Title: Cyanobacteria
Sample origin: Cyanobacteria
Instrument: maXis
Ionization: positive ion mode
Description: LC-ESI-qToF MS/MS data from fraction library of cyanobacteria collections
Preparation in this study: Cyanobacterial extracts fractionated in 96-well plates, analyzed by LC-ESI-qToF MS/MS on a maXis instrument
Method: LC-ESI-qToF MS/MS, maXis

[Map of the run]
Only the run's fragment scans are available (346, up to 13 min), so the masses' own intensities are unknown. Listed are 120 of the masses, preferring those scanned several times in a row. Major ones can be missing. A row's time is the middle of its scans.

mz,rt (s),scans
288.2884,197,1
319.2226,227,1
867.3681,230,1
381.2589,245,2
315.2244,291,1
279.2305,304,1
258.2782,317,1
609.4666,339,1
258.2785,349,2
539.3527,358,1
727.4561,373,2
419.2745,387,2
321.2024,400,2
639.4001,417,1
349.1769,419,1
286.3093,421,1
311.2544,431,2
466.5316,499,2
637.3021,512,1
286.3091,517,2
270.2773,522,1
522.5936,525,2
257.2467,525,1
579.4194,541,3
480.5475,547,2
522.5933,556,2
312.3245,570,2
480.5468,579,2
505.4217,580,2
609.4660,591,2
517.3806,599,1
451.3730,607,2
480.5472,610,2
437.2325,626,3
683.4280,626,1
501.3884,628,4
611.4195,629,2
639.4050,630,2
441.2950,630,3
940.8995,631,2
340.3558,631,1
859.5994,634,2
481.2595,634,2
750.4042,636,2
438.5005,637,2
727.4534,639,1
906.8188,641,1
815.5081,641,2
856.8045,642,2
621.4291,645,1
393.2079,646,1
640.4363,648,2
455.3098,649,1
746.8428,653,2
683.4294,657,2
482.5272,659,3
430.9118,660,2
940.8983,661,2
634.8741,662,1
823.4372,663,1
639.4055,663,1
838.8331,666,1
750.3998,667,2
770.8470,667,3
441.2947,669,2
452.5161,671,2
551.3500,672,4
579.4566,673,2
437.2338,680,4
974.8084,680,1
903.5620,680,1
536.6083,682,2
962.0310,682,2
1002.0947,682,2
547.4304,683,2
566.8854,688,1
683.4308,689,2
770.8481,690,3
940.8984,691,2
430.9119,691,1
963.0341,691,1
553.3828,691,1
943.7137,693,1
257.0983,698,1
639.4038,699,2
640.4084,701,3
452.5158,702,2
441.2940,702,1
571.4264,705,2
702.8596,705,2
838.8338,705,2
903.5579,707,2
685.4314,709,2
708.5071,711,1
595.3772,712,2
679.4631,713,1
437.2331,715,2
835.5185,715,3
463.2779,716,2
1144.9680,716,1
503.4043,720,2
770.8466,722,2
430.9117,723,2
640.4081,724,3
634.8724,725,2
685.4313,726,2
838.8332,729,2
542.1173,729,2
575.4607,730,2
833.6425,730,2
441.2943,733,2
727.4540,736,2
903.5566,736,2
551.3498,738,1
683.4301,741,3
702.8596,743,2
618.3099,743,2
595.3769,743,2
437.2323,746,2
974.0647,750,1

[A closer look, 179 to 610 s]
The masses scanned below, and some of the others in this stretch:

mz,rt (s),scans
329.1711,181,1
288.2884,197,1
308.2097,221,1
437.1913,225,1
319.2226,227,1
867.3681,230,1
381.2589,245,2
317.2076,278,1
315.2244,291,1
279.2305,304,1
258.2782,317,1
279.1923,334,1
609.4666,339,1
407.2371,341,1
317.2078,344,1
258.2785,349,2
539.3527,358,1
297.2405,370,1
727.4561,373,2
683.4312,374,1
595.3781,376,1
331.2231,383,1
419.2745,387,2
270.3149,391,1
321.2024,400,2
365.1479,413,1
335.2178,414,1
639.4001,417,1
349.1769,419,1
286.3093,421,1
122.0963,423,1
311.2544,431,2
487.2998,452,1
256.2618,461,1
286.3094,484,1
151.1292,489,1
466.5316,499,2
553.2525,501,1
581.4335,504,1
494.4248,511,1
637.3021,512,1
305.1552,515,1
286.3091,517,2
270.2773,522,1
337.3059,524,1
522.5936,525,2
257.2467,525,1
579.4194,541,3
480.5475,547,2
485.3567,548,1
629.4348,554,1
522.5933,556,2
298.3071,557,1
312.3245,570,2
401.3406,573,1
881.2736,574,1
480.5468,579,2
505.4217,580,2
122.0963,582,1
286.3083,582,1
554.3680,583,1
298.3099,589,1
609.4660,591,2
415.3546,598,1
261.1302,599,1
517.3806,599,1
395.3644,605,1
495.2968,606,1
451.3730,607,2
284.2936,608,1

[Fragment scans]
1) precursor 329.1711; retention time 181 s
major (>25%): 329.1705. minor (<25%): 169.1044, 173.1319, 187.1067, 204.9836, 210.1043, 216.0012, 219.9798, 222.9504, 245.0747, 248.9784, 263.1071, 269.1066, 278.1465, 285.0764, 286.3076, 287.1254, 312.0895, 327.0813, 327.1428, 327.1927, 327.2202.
Tentative composition C18H26NaO4+. Another ion of the same compound would help confirm this.

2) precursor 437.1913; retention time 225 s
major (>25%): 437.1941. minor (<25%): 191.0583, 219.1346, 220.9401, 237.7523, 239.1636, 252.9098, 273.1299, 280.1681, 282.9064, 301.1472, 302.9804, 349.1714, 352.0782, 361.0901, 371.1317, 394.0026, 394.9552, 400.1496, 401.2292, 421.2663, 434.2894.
Tentative composition C24H30NaO6+. Another ion of the same compound would help confirm this.

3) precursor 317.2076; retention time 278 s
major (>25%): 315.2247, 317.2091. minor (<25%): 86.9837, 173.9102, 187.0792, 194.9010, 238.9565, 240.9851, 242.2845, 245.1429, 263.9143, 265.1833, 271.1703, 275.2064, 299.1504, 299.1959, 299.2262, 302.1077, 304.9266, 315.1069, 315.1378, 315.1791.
Tentative composition C18H30NaO3+. Another ion of the same compound would help confirm this. Much of the strong signal is not assigned to this ion.

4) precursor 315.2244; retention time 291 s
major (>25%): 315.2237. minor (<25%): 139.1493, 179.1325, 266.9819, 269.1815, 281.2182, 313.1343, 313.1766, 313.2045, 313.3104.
Tentative composition C14H32N2NaO4+. Another ion of the same compound would help confirm this.

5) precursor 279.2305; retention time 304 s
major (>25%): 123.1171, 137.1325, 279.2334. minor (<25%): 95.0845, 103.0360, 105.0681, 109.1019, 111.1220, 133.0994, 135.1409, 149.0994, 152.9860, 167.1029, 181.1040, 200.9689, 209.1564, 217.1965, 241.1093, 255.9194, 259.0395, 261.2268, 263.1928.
Tentative composition C18H31O2+.

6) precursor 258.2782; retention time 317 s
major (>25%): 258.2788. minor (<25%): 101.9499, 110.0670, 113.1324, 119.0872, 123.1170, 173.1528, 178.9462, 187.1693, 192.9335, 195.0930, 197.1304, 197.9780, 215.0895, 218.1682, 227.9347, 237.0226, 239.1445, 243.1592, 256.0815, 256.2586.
Tentative composition C16H36NO+. A better scan would help confirm this.

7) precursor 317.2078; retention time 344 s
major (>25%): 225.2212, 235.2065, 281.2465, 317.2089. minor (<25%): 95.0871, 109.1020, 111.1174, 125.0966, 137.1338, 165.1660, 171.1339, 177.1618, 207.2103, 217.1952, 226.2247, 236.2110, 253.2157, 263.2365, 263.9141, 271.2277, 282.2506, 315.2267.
Tentative composition C18H30NaO3+. Another ion of the same compound would help confirm this. Estimated probability 0.72.
Fragment ions: m/z 95.0871 C7H11+; m/z 109.1020 C8H13+; m/z 111.1174 C8H15+; m/z 125.0966 C8H13O+; m/z 137.1338 C10H17+; m/z 217.1952 C16H25+; m/z 225.2212 C15H29O+; m/z 235.2065 C16H27O+; m/z 317.2089 C18H30NaO3+ precursor

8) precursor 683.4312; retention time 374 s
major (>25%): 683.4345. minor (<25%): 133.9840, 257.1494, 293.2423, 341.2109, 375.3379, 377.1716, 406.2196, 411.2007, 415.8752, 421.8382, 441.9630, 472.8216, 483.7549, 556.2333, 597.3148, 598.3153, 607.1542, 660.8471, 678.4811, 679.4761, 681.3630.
Tentative composition C35H64NaO11+. Another ion of the same compound would help confirm this.

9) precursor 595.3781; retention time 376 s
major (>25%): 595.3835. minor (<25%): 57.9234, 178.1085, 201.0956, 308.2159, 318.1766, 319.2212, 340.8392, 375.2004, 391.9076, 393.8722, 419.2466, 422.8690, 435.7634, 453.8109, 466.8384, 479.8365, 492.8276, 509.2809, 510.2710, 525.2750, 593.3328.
Tentative composition C31H56NaO9+. Another ion of the same compound would help confirm this.

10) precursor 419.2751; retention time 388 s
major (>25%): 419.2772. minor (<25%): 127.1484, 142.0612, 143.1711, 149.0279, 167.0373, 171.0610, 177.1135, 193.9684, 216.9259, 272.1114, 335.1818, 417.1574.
Tentative composition C23H40NaO5+. Another ion of the same compound would help confirm this.

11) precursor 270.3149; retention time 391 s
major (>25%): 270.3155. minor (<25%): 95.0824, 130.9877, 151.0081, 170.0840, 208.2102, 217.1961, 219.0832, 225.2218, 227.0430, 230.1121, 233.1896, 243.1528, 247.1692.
Tentative composition C18H40N+. A better scan would help confirm this.

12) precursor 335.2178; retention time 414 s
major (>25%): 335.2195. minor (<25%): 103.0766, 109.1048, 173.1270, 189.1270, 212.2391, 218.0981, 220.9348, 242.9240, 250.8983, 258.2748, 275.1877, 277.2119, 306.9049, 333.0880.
Tentative composition C18H32NaO4+. Another ion of the same compound would help confirm this.

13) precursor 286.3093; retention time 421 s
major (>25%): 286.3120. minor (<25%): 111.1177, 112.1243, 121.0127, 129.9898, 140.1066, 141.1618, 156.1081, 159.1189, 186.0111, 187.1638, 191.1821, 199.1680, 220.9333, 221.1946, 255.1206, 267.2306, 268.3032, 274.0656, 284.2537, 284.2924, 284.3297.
Tentative composition C18H40NO+. A better scan would help confirm this.

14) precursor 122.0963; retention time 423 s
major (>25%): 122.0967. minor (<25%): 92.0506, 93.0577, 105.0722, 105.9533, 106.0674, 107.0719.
Ion C8H12N+, likely [M+H]+ of C8H11N; structure open. Estimated probability 0.90.
Fragment ions: m/z 92.0506 C6H6N+; m/z 122.0967 C8H12N+ precursor
Structure candidates for C8H11N [M+H]+, most likely first: 0.16 N,N-Dimethylaniline, CN(C)c1ccccc1; 0.07 3,4-Dimethylaniline, Cc1ccc(N)cc1C; 0.06 2,6-Xylidine, Cc1cccc(C)c1N; 0.05 2,5-Xylidine, Cc1ccc(C)c(N)c1; 0.04 2,4-Dimethylaniline, Cc1ccc(N)c(C)c1; 0.62 something else

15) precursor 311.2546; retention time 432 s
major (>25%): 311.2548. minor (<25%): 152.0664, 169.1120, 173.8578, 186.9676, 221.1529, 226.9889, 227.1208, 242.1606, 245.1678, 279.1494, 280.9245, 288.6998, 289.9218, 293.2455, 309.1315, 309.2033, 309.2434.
Tentative composition C14H35N2O5+. Another ion of the same compound would help confirm this.

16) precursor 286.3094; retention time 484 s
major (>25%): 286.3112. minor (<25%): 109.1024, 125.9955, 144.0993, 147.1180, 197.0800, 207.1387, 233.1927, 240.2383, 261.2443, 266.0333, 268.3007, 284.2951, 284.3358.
Tentative composition C18H40NO+. A better scan would help confirm this.

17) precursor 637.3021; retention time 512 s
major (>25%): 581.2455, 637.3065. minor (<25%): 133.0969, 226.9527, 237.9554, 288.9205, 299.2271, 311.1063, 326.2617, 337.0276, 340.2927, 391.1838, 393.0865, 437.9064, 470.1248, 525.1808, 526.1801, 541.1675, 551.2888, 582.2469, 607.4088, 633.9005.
Tentative composition C33H51O8P2+. A better scan would help confirm this. Estimated probability 0.63.
Fragment ions: m/z 393.0865 C15H23O8P2+; m/z 525.1808 C25H35O8P2+; m/z 581.2455 C29H43O8P2+; m/z 637.3065 C33H51O8P2+ precursor
Structure candidates for C33H50O8P2 [M+H]+, most likely first: 0.26 CC(C)(C)c1ccc(OP2(=O)OCC3(CO2)COP(=O)(Oc2ccc(C(C)(C)C)cc2C(C)(C)C)OC3)c(C(C)(C)C)c1; 0.74 something else

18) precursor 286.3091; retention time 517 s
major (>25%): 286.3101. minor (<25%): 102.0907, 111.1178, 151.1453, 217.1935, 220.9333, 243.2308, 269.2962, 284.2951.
Tentative composition C18H40NO+. A better scan would help confirm this.

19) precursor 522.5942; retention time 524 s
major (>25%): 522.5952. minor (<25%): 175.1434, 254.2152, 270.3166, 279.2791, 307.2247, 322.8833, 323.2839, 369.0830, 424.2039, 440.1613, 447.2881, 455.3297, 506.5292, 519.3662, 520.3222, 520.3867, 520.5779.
Tentative composition C36H76N+. A better scan would help confirm this.

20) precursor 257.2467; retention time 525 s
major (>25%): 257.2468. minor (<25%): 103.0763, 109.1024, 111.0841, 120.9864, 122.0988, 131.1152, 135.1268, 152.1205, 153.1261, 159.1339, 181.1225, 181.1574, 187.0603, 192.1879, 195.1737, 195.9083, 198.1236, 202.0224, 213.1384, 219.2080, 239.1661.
Tentative composition C16H33O2+. A better scan would help confirm this.

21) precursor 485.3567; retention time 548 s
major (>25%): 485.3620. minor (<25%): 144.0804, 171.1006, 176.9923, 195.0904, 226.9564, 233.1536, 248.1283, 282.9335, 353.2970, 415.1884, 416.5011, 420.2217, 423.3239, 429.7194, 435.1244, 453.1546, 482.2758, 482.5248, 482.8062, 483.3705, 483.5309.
Tentative composition C29H50NaO4+. Another ion of the same compound would help confirm this.

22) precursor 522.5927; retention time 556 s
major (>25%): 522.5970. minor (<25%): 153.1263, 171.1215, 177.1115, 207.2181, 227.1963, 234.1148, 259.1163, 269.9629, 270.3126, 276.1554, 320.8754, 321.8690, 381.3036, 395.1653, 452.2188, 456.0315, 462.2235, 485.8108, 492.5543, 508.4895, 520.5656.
Tentative composition C36H76N+. A better scan would help confirm this.

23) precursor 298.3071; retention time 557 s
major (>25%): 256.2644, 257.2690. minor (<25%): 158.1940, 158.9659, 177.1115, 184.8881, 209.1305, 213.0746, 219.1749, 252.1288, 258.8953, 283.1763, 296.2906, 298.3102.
Tentative composition C19H40NO+. Estimated probability 0.80.
Fragment ions: m/z 256.2644 C16H34NO+; m/z 298.3102 C19H40NO+ precursor

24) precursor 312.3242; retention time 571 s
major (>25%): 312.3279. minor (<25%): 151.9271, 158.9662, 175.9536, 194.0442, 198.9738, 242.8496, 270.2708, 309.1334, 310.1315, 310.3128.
Tentative composition C20H42NO+. A better scan would help confirm this.

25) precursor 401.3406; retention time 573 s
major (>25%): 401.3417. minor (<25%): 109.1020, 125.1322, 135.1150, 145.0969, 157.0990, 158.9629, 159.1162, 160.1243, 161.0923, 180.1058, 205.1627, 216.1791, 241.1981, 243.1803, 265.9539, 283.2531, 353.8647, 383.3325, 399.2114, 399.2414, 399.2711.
Tentative composition C27H45O2+.

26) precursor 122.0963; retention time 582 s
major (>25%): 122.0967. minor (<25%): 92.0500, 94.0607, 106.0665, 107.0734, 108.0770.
Ion C8H12N+, likely [M+H]+ of C8H11N; structure open. A better scan would help confirm this. Estimated probability 0.71.
Fragment ions: m/z 92.0500 C6H6N+; m/z 106.0665 C7H8N+; m/z 122.0967 C8H12N+ precursor
Structure candidates for C8H11N [M+H]+, most likely first: 0.42 N,N-Dimethylaniline, CN(C)c1ccccc1; 0.04 2,4,6-Trimethylpyridine, Cc1cc(C)nc(C)c1; 0.54 something else

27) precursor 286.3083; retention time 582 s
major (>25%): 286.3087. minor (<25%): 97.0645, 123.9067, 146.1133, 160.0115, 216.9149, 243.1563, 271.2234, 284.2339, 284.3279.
Tentative composition C18H40NO+. A better scan would help confirm this.

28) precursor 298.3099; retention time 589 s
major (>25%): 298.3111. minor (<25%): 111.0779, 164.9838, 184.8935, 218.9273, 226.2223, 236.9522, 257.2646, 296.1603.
Tentative composition C19H40NO+.

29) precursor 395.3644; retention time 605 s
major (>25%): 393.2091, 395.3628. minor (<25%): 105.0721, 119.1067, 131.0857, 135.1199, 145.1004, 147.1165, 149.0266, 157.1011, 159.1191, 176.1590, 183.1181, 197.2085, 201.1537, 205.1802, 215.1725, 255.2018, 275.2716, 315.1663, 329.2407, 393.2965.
Tentative composition C29H47+. A better scan would help confirm this.

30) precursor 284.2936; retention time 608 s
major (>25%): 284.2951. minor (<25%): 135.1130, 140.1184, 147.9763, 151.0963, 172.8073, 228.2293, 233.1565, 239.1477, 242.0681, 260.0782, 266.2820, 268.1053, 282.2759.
Tentative composition C18H38NO+. A better scan would help confirm this.

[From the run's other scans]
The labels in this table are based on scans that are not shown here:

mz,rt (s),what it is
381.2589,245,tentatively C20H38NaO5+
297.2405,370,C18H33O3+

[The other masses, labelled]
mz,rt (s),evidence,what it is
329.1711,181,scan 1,tentatively C18H26NaO4+
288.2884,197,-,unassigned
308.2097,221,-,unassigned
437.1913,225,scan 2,tentatively C24H30NaO6+
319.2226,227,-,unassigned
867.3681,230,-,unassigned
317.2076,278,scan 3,tentatively C18H30NaO3+ (the spectrum may be mixed)
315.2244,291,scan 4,tentatively C14H32N2NaO4+
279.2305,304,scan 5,tentatively C18H31O2+
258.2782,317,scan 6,tentatively C16H36NO+
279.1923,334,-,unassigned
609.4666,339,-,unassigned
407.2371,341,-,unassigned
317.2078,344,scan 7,tentatively C18H30NaO3+
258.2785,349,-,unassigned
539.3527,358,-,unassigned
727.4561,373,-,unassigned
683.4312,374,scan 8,tentatively C35H64NaO11+
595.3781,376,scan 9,tentatively C31H56NaO9+
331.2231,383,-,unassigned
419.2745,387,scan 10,tentatively C23H40NaO5+
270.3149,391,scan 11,tentatively C18H40N+
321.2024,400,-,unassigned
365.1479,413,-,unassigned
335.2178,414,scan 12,tentatively C18H32NaO4+
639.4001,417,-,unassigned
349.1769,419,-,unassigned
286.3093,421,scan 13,tentatively C18H40NO+
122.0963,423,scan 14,probably C8H11N [M+H]+
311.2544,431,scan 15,tentatively C14H35N2O5+
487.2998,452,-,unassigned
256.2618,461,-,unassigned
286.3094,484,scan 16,tentatively C18H40NO+
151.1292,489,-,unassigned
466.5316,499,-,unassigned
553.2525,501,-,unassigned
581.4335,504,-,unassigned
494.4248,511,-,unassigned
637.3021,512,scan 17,tentatively C33H51O8P2+
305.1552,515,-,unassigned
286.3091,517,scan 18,tentatively C18H40NO+
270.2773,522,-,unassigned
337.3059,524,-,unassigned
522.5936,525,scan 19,tentatively C36H76N+
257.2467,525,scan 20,tentatively C16H33O2+
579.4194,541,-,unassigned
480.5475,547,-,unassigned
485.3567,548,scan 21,tentatively C29H50NaO4+
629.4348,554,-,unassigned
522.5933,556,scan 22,tentatively C36H76N+
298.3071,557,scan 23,tentatively C19H40NO+
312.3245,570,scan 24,tentatively C20H42NO+
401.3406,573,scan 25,tentatively C27H45O2+
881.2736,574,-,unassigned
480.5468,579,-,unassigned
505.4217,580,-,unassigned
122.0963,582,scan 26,probably C8H11N [M+H]+
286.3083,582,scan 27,tentatively C18H40NO+
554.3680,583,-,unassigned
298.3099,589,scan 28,tentatively C19H40NO+
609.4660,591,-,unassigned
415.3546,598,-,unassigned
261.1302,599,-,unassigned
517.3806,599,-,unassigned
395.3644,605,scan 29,tentatively C29H47+
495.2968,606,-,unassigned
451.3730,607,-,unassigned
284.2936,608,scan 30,tentatively C18H38NO+